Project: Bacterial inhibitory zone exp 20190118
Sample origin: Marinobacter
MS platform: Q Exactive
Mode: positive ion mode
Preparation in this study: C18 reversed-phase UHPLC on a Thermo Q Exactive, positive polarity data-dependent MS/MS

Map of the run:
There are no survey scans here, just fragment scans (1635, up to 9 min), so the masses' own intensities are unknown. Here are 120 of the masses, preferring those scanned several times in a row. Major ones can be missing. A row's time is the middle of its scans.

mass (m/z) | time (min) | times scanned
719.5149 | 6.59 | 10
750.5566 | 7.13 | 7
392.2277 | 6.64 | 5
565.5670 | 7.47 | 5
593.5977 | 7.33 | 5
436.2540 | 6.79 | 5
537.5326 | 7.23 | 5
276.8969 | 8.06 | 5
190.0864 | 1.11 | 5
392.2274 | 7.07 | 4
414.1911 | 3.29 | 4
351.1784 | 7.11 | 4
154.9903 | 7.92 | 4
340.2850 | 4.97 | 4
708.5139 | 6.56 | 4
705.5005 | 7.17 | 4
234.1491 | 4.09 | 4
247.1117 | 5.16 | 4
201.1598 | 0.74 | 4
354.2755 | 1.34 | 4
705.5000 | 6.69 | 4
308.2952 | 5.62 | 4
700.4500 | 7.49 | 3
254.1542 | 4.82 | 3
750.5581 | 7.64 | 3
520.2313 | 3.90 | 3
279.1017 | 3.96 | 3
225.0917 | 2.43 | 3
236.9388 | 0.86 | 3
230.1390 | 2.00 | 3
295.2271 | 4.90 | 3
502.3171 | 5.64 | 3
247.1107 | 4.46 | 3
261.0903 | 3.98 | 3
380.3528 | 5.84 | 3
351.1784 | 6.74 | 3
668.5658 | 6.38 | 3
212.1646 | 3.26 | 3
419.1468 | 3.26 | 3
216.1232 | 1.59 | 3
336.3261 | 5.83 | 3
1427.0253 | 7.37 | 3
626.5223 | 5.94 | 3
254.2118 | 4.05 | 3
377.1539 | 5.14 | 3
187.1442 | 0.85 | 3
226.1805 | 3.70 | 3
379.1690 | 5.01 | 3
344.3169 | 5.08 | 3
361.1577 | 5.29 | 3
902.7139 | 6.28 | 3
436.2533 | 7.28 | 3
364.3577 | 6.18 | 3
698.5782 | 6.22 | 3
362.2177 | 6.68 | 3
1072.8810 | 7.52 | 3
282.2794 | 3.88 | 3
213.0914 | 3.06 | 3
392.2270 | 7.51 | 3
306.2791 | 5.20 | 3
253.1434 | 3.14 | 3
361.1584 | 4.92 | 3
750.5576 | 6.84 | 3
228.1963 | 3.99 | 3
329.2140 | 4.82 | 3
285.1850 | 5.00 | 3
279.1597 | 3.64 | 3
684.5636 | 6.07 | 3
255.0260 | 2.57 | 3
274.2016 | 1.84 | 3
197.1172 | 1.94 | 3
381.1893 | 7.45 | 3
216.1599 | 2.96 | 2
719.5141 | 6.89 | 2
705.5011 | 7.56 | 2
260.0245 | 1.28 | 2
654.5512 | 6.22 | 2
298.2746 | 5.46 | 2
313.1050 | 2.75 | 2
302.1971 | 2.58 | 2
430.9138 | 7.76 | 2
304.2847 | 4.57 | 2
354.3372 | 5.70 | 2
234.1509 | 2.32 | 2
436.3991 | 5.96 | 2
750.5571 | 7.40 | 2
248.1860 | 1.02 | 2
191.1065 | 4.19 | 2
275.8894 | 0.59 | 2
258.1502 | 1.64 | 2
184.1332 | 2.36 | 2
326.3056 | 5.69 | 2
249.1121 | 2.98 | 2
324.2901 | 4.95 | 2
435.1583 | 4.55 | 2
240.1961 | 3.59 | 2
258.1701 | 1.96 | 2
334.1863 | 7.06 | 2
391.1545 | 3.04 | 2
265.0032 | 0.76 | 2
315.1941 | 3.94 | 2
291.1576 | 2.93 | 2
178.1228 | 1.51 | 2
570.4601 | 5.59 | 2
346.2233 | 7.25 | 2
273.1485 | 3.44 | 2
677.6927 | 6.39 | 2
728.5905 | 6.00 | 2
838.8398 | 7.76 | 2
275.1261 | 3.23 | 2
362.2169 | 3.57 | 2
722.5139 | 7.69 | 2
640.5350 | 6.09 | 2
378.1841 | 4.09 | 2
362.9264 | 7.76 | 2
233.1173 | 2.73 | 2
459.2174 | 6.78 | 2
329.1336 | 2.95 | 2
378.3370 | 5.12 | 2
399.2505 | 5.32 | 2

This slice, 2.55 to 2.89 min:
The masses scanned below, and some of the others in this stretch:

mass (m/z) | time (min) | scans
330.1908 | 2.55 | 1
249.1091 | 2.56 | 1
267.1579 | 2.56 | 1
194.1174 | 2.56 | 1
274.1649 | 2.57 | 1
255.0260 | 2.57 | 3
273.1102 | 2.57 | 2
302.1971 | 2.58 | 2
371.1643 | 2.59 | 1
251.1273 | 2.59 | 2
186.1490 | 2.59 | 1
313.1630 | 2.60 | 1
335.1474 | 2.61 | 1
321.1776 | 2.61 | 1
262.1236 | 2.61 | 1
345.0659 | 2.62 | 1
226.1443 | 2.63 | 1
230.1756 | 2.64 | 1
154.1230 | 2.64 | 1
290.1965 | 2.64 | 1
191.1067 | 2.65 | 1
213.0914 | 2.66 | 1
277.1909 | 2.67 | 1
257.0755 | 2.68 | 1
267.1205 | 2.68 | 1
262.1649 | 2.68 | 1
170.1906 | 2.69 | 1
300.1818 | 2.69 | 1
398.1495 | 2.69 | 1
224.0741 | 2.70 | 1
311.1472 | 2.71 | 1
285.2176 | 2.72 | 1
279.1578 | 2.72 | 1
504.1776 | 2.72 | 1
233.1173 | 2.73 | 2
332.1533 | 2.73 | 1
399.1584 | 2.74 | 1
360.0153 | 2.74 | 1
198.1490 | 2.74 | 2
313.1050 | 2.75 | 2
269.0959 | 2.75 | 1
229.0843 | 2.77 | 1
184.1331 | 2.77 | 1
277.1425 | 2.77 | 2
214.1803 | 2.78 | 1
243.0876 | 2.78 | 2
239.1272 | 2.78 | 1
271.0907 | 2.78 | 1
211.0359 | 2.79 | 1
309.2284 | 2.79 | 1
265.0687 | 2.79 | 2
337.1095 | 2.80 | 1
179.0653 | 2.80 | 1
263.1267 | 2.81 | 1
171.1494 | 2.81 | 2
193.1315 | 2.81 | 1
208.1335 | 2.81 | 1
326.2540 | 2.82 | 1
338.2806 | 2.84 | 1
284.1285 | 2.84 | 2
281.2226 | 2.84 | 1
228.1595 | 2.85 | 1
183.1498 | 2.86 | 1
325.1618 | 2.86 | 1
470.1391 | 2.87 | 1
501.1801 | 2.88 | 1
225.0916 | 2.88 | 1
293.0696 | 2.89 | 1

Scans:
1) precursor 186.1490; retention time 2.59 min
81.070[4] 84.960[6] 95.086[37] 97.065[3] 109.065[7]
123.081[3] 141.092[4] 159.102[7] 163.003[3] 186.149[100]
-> The ion is C10H20NO2+. Confidence 1.00.
Fragment ions: 81.070 C6H9+; 95.086 C7H11+ (C3H9NO2 lost); 97.065 C6H9O+ (C4H11NO lost); 109.065 C7H9O+; 123.081 C8H11O+; 141.092 C8H13O2+ (C2H7N lost); 186.149 precursor
Ranked candidates: Atagabalin, CC1CC(CN)(CC(=O)O)CC1C as [M+H]+, p=0.15; Geranic acid, CC(C)=CCCC(C)=CC(=O)O as [M+NH4]+, p=0.04; other, p=0.81

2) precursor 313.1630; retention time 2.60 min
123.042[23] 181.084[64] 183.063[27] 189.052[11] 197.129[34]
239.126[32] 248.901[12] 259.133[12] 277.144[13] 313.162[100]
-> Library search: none. Ranked ion formulas (unconfirmed): C14H26NaO6+, score 0.15.

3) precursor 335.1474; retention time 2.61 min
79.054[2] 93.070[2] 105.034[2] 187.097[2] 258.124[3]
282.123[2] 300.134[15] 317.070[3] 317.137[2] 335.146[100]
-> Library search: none. Formula: undetermined. Neutral losses: H2O to 317.137. By mass alone: 93.070 C7H9+, 79.054 C6H7+.

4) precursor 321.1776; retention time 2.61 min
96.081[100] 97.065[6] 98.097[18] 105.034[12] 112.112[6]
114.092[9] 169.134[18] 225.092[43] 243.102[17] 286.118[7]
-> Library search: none. Formula: undetermined. By mass alone: 114.092 C6H12NO+, 112.112 C7H14N+, 98.097 C6H12N+, 97.065 C6H9O+, 96.081 C6H10N+.

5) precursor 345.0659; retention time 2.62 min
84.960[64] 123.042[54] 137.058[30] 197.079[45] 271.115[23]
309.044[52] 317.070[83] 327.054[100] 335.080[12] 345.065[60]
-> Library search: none. Formula: undetermined. Neutral losses: H2O to 327.054, 2 H2O to 309.044.

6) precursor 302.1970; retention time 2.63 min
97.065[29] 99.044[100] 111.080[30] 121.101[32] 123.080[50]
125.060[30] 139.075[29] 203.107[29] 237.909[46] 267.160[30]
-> Tentative composition C15H28NO5+. Confidence 0.71.
Fragment ions: 97.065 C6H9O+; 99.044 C5H7O2+; 111.080 C7H11O+; 121.101 C9H13+; 123.080 C8H11O+; 125.060 C7H9O2+; 139.075 C8H11O2+; 203.107 C13H15O2+; 267.160 C15H23O4+ (H2O + NH3 lost)
Ranked candidates for C15H24O5 [M+NH4]+: Dihydroartemisinin, CC1CCC2C(C)C(O)OC3OC4(C)CCC1C32OO4, p=0.10; other, p=0.90

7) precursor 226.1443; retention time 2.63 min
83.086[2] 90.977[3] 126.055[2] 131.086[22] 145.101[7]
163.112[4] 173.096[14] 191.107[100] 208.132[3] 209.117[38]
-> The ion is C12H20NO3+. Confidence 1.00.
Fragment ions: 131.086 C10H11+; 145.101 C11H13+; 173.096 C12H13O+ (2 H2O + NH3 lost); 191.107 C12H15O2+ (H2O + NH3 lost); 209.117 C12H17O3+ (NH3 lost)

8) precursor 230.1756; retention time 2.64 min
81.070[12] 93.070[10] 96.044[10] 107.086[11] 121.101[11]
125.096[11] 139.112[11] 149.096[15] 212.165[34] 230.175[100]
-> The ion is C12H24NO3+. Confidence 0.99.
Fragment ions: 81.070 C6H9+; 93.070 C7H9+; 96.044 C5H6NO+; 107.086 C8H11+; 121.101 C9H13+; 125.096 C8H13O+; 139.112 C9H15O+ (C3H9NO2 lost); 149.096 C10H13O+; 212.165 C12H22NO2+ (H2O lost); 230.175 precursor

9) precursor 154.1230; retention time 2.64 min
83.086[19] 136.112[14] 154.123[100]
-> Likely formula C9H15NO ([M+H]+, ion C9H16NO+). Confidence 0.92.
Fragment ions: 83.086 C6H11+ (C3H5NO lost); 136.112 C9H14N+ (H2O lost); 154.123 precursor

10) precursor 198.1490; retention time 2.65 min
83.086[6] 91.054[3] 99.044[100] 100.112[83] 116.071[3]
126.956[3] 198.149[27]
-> Likely formula C11H19NO2 ([M+H]+, ion C11H20NO2+). Confidence 0.97.
Fragment ions: 83.086 C6H11+; 99.044 C5H7O2+ (C6H13N lost); 100.112 C6H14N+ (C5H6O2 lost); 198.149 precursor
Ranked candidates for C11H19NO2 [M+H]+: N-cyclohexyl-4-oxopentanamide, CC(=O)CCC(=O)NC1CCCCC1, p=0.36; other, p=0.64

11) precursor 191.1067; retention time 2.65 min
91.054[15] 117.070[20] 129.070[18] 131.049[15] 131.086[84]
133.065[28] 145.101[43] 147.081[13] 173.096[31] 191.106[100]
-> The ion is C12H15O2+. This scan alone may not settle the call. Confidence 0.98.
Fragment ions: 91.054 C7H7+; 117.070 C9H9+ (C3H6O2 lost); 129.070 C10H9+ (C2H6O2 lost); 131.049 C9H7O+ (C3H8O lost); 131.086 C10H11+ (C2H4O2 lost); 133.065 C9H9O+ (C3H6O lost); 145.101 C11H13+ (CH2O2 lost); 147.081 C10H11O+ (C2H4O lost); 173.096 C12H13O+ (H2O lost); 191.106 precursor

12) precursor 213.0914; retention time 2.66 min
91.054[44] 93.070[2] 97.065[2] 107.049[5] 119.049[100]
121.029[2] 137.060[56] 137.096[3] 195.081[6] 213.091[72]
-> The ion is C14H13O2+. Confidence 1.00.
Fragment ions: 91.054 C7H7+; 107.049 C7H7O+; 119.049 C8H7O+ (C6H6O lost); 137.060 C8H9O2+ (C6H4 lost); 195.081 C14H11O+ (H2O lost); 213.091 precursor

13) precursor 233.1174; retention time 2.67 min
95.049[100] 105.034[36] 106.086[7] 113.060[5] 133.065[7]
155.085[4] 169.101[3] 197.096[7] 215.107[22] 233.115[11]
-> The ion is C14H17O3+. Confidence 1.00.
Fragment ions: 95.049 C6H7O+; 105.034 C7H5O+; 113.060 C6H9O2+; 133.065 C9H9O+; 197.096 C14H13O+ (2 H2O lost); 215.107 C14H15O2+ (H2O lost); 233.115 precursor

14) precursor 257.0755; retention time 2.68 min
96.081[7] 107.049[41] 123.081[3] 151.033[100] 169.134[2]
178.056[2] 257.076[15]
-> Likely formula C14H12N2OS ([M+H]+, ion C14H13N2OS+). Confidence 0.99.
Fragment ions: 107.049 C7H7O+; 151.033 C7H7N2S+; 257.076 precursor
Ranked candidates for C14H12N2OS [M+H]+: 2-[(1,3-benzothiazol-2-ylamino)methyl]phenol, Oc1ccccc1CNc1nc2ccccc2s1, p=0.29; 2-(1H-benzimidazol-2-ylsulfanylmethyl)phenol, Oc1ccccc1CSc1nc2ccccc2[nH]1, p=0.03; other, p=0.68

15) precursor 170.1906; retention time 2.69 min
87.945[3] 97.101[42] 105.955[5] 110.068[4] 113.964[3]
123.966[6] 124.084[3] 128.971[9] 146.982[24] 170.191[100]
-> The ion is C11H24N+.

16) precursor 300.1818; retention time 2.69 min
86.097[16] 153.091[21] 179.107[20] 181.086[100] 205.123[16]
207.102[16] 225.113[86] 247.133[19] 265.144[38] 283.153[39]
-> Likely formula C15H22O5 ([M+NH4]+, ion C15H26NO5+). Confidence 1.00.
Fragment ions: 153.091 C9H13O2+; 179.107 C11H15O2+; 181.086 C10H13O3+; 205.123 C13H17O2+; 207.102 C12H15O3+; 225.113 C12H17O4+ (C3H9NO lost); 247.133 C15H19O3+ (2 H2O + NH3 lost); 265.144 C15H21O4+ (H2O + NH3 lost); 283.153 C15H23O5+ (NH3 lost)

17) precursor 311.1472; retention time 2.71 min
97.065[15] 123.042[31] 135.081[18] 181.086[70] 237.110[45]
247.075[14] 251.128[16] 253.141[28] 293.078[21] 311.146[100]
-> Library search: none. Ranked ion formulas (unconfirmed): C14H24NaO6+, score 0.17. By mass alone: 135.081 C9H11O+, 97.065 C6H9O+.

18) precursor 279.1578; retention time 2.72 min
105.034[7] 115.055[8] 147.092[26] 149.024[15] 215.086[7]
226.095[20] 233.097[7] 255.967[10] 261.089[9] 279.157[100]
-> Tentative composition C14H24NaO4+. This scan alone may not settle the call.

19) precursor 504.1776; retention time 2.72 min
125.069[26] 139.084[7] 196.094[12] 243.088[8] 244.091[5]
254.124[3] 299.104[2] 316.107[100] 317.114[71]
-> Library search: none. Ranked ion formulas (unconfirmed): C22H31N3NaO7S+, score 0.13.

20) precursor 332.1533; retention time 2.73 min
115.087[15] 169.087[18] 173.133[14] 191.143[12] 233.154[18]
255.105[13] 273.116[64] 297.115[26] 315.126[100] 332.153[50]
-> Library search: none. Ranked ion formulas (unconfirmed): C15H26NO5S+, score 0.31. Neutral losses: NH3 to 315.126. By mass alone: 173.133 C13H17+, 115.087 C5H11N2O+.

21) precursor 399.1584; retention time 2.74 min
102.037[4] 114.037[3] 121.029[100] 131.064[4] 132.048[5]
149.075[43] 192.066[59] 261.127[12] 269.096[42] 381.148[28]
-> Likely formula C18H26N2O6S ([M+H]+, ion C18H27N2O6S+). Confidence 1.00.
Fragment ions: 121.029 C7H5O2+; 131.064 C5H11N2S+; 132.048 C5H10NOS+; 149.075 C5H13N2OS+; 192.066 C10H10NO3+; 261.127 C11H21N2O3S+; 269.096 C12H17N2O3S+; 381.148 C18H25N2O5S+ (H2O lost)
Ranked candidates for C18H26N2O6S [M+H]+: CC(C)(CO)C(O)C(=O)NCCC(=O)NCCSC(=O)c1ccc(O)cc1 (in silico), p=0.10; CC(C)(CO)C(O)C(=O)NCCC(=O)NCCSC(=O)c1ccccc1O (in silico), p=0.06; other, p=0.84

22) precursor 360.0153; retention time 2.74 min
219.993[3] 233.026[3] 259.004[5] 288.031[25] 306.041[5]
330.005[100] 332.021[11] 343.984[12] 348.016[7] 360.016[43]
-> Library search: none. Formula: undetermined. Neutral losses: CO to 332.021, CH2O to 330.005.

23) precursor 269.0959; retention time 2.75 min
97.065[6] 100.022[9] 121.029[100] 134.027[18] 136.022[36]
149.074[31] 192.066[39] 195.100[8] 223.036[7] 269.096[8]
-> Likely formula C12H16N2O3S ([M+H]+, ion C12H17N2O3S+). Confidence 0.83.
Fragment ions: 97.065 C6H9O+; 100.022 C4H6NS+; 121.029 C7H5O2+; 134.027 C4H8NO2S+; 136.022 C7H6NS+; 149.074 C5H13N2OS+; 192.066 C10H10NO3+ (C2H7NS lost); 269.096 precursor

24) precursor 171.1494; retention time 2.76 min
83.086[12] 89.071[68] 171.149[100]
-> Likely formula C9H18N2O ([M+H]+, ion C9H19N2O+). Confidence 0.94.
Fragment ions: 83.086 C6H11+ (C3H8N2O lost); 89.071 C3H9N2O+ (C6H10 lost); 171.149 precursor
Ranked candidates for C9H18N2O [M+H]+: 2-amino-N-cyclohexylpropanamide, CC(N)C(=O)NC1CCCCC1, p=0.08; 2-(methylamino)-N-(1-methylcyclopentyl)acetamide, CNCC(=O)NC1(C)CCCC1, p=0.04; 1-Cyclohexyl-3-ethylurea, CCNC(=O)NC1CCCCC1, p=0.04; other, p=0.84

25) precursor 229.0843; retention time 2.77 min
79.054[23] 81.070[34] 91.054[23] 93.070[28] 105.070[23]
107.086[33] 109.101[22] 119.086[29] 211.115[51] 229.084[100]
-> Likely formula C12H14O3 ([M+Na]+, ion C12H14NaO3+). This ion alone may not settle the call. Confidence 0.71.
Fragment ions: 79.054 C6H7+; 81.070 C6H9+; 91.054 C7H7+; 93.070 C7H9+; 105.070 C8H9+; 107.086 C8H11+; 109.101 C8H13+; 119.086 C9H11+; 229.084 precursor

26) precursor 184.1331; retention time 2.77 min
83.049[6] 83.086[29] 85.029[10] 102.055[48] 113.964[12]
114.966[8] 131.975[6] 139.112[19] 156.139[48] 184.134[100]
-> The ion is C10H18NO2+. Confidence 1.00.
Fragment ions: 83.049 C5H7O+; 83.086 C6H11+; 85.029 C4H5O2+ (C6H13N lost); 102.055 C4H8NO2+ (C6H10 lost); 139.112 C9H15O+ (CH3NO lost); 156.139 C9H18NO+ (CO lost); 184.134 precursor

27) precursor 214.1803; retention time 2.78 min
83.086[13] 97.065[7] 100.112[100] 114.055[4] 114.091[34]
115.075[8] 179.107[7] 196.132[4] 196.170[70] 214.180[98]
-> Likely formula C12H23NO2 ([M+H]+, ion C12H24NO2+). Confidence 0.93.
Fragment ions: 83.086 C6H11+; 97.065 C6H9O+; 100.112 C6H14N+; 114.055 C5H8NO2+; 114.091 C6H12NO+; 115.075 C6H11O2+ (C6H13N lost); 196.170 C12H22NO+ (H2O lost); 214.180 precursor
Ranked candidates for C12H23NO2 [M+H]+: N-cyclohexyl-6-hydroxyhexanamide, O=C(CCCCCO)NC1CCCCC1 (in silico), p=0.17; other, p=0.83

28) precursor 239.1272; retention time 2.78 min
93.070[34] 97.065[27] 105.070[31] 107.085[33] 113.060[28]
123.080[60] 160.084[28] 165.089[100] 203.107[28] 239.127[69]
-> Likely formula C13H18O4 ([M+H]+, ion C13H19O4+). Confidence 0.83.
Fragment ions: 93.070 C7H9+; 97.065 C6H9O+; 105.070 C8H9+; 107.085 C8H11+; 113.060 C6H9O2+; 123.080 C8H11O+; 203.107 C13H15O2+ (2 H2O lost); 239.127 precursor

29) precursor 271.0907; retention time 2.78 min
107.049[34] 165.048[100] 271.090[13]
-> Likely formula C15H14N2OS ([M+H]+, ion C15H15N2OS+). Confidence 1.00.
Fragment ions: 107.049 C7H7O+; 165.048 C8H9N2S+; 271.090 precursor

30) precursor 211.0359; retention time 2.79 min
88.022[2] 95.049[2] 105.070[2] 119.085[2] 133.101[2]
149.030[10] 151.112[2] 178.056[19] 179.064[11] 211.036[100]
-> Tentative composition C9H11N2S2+. Confidence 0.84.
Fragment ions: 88.022 C3H6NS+; 105.070 C8H9+; 119.085 C9H11+ (N2S2 lost); 149.030 C8H7NS+•; 178.056 C9H10N2S+•; 179.064 C9H11N2S+ (S lost); 211.036 precursor

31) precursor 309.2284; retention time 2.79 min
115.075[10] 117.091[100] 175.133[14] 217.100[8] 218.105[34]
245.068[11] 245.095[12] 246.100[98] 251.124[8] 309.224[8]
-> Likely formula C15H32O6 ([M+H]+, ion C15H33O6+).

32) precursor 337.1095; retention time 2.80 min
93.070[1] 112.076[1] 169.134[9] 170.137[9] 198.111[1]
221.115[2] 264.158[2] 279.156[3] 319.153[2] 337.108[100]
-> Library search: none. Formula: undetermined. By mass alone: 112.076 C6H10NO+, 93.070 C7H9+.

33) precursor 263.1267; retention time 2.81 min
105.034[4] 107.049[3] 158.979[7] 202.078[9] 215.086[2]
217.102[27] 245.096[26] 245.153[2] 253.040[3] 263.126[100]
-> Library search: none. Formula: undetermined. By mass alone: 107.049 C7H7O+.

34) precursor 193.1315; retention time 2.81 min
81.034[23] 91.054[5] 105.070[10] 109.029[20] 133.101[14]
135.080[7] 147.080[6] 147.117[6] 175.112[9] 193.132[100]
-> Appears at about the same time as scan 24, and the two masses fit one molecule, C9H18N2O, as [M+H]+ there and [M+Na]+ here. That would make the ion C9H18N2NaO+.

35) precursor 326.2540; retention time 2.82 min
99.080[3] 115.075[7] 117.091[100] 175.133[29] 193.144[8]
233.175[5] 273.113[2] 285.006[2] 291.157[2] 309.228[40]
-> Elutes with scan 31, and together they fit one molecule, C15H32O6, as [M+H]+ there and [M+NH4]+ here. Tentatively PPG (5), CC(O)COC(C)COC(C)COC(C)COC(C)CO or a related isomer (C15H32O6, [M+NH4]+). Confidence 0.56.
Fragment ions: 115.075 C6H11O2+; 117.091 C6H13O2+; 175.133 C9H19O3+; 193.144 C9H21O4+; 233.175 C12H25O4+; 309.228 C15H33O6+ (NH3 lost)
Ranked candidates for C15H32O6 [M+NH4]+: PPG (5), CC(O)COC(C)COC(C)COC(C)COC(C)CO, p=0.33; OCCCOCCCOCCCOCCCOCCCO, p=0.22; CC(O)COCC(C)OCC(C)OCC(C)OCC(C)O (in silico), p=0.06; CC(O)COC(C)COCC(C)OCC(C)OCC(C)O, p=0.04; CC(O)COCC(C)OC(C)COCC(C)OC(C)CO, p=0.03; other, p=0.32

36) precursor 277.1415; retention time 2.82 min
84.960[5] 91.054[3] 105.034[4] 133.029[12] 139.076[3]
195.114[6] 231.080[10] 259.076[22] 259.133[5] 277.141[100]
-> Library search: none. Formula: undetermined. By mass alone: 91.054 C7H7+.

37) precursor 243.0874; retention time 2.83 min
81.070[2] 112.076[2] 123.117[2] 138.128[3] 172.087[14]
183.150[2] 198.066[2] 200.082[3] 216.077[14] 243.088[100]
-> lumichrome, Cc1cc2nc3[nH]c(=O)[nH]c(=O)c3nc2cc1C; C12H10N4O2, [M+H]+. No standard was run. Confidence 0.90.
Fragment ions: 172.087 C10H10N3+ (C2HNO2 lost); 198.066 C11H8N3O+ (CH3NO lost); 200.082 C11H10N3O+ (HNCO lost); 216.077 C11H10N3O2+ (HCN lost); 243.088 precursor
Ranked candidates for C12H10N4O2 [M+H]+: lumichrome, Cc1cc2nc3[nH]c(=O)[nH]c(=O)c3nc2cc1C, p=0.90; other, p=0.10

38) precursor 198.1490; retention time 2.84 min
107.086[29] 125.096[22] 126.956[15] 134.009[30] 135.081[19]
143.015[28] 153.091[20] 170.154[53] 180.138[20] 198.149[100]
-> The ion is C11H20NO2+. Confidence 0.98.
Fragment ions: 107.086 C8H11+ (C3H9NO2 lost); 125.096 C8H13O+ (C3H7NO lost); 135.081 C9H11O+; 153.091 C9H13O2+ (C2H7N lost); 170.154 C10H20NO+ (CO lost); 180.138 C11H18NO+ (H2O lost); 198.149 precursor

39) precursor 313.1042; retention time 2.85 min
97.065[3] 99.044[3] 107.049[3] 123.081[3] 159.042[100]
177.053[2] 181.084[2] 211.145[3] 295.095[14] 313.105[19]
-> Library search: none. Ranked ion formulas (unconfirmed): C16H18NaO5+, score 0.62. Top candidate: [M+Na]+ of C16H18O5. Under C16H18NaO5+: fragments: 295.095 C16H16NaO4+, 159.042 C8H8NaO2+. Neutral losses: H2O to 295.095.

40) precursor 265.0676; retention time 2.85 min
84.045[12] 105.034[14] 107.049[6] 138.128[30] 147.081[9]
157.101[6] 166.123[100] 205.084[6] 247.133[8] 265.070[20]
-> Elutes with scan 37, and the two masses fit one molecule, C12H10N4O2, as [M+H]+ there and [M+Na]+ here. Going by this scan only: Tentative composition C11H14NaO6+. Some main peaks are unassigned, so the spectrum may be mixed.

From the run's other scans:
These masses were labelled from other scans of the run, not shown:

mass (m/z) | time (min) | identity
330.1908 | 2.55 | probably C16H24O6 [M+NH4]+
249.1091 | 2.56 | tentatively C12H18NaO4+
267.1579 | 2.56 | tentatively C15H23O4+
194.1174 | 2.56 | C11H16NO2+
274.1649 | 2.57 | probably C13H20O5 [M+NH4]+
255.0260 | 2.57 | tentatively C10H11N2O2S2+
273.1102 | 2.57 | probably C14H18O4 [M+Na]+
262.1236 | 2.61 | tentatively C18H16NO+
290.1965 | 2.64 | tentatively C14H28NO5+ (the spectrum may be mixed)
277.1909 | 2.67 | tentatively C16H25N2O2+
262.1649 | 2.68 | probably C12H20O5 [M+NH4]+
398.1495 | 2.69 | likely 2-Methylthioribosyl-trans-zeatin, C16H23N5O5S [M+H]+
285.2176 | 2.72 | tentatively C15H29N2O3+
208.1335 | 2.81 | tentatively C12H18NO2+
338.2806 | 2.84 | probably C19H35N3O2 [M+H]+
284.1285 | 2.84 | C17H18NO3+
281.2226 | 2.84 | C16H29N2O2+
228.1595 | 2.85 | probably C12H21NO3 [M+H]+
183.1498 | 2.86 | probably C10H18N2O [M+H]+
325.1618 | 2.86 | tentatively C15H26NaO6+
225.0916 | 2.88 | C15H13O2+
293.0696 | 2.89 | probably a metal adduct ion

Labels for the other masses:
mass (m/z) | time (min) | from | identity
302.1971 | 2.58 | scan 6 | tentatively C15H28NO5+
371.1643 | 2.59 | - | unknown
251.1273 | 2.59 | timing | probably [M+H]+ of the molecule that gives 273.1102 (C14H18O4)
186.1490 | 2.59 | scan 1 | C10H20NO2+
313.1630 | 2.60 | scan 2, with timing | probably [M+H]+ of the molecule that gives 330.1908 (C16H24O6)
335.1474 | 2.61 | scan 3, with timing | probably [M+Na]+ of the molecule that gives 330.1908 (C16H24O6)
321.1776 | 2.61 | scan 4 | unknown
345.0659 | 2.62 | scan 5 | unknown
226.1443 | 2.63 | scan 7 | C12H20NO3+
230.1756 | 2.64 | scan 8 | C12H24NO3+
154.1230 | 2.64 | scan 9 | probably C9H15NO [M+H]+
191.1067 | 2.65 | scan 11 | probably C12H15O2+
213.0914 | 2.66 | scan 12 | C14H13O2+
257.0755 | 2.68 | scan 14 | probably C14H12N2OS [M+H]+
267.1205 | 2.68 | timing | probably [M+Na]+ of the molecule that gives 262.1649 (C12H20O5)
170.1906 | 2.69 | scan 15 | probably C11H24N+
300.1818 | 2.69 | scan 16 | probably C15H22O5 [M+NH4]+
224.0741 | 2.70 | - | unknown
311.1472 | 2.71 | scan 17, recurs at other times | unknown (perhaps background, or a peak's tail)
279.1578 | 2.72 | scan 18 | tentatively C14H24NaO4+
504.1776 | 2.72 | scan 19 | unknown
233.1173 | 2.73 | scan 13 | C14H17O3+
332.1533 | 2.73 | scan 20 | unknown
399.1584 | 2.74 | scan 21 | probably C18H26N2O6S [M+H]+
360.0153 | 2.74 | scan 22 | unknown
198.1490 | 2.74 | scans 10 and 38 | probably C11H19NO2 [M+H]+
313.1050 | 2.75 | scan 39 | unknown
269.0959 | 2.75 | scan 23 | probably C12H16N2O3S [M+H]+
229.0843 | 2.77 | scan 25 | probably C12H14O3 [M+Na]+
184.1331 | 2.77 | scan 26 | C10H18NO2+
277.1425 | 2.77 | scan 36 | unknown
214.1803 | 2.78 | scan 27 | probably C12H23NO2 [M+H]+
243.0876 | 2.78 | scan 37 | lumichrome, C12H10N4O2 [M+H]+
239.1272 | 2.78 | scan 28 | probably C13H18O4 [M+H]+
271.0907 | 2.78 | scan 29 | probably C15H14N2OS [M+H]+
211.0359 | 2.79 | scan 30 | tentatively C9H11N2S2+
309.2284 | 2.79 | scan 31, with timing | probably [M+H]+ of the molecule that gives 326.2540 (tentatively PPG (5) or an isomer), usually a lab contaminant
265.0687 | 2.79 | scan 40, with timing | tentatively C11H14NaO6+ (the spectrum may be mixed), though it may just be [M+Na]+ of the molecule that gives 243.0876 (lumichrome)
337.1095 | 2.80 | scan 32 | unknown
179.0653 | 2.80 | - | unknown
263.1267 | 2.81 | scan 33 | unknown
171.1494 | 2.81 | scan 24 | probably C9H18N2O [M+H]+
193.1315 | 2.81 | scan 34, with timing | probably [M+Na]+ of the molecule that gives 171.1494 (C9H18N2O)
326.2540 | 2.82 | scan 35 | tentatively PPG (5) or an isomer, C15H32O6 [M+NH4]+, usually a lab contaminant
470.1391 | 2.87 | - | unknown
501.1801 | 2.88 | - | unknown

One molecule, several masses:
- At 2.55 min, 3 masses probably come from one molecule, C16H24O6: 330.1908 [M+NH4]+, 313.1630 [M+H]+ and 335.1474 [M+Na]+.
- At 2.57 min, 2 masses probably come from one molecule, C14H18O4: 273.1102 [M+Na]+ and 251.1273 [M+H]+.
- At 2.68 min, 2 masses probably come from one molecule, C12H20O5: 262.1649 [M+NH4]+ and 267.1205 [M+Na]+.
- At 2.81 min, 2 masses probably come from one molecule, C9H18N2O: 171.1494 [M+H]+ and 193.1315 [M+Na]+.
- At 2.82 min, 2 masses probably come from one molecule, tentatively PPG (5) or an isomer (C15H32O6), usually a lab contaminant: 326.2540 [M+NH4]+ and 309.2284 [M+H]+.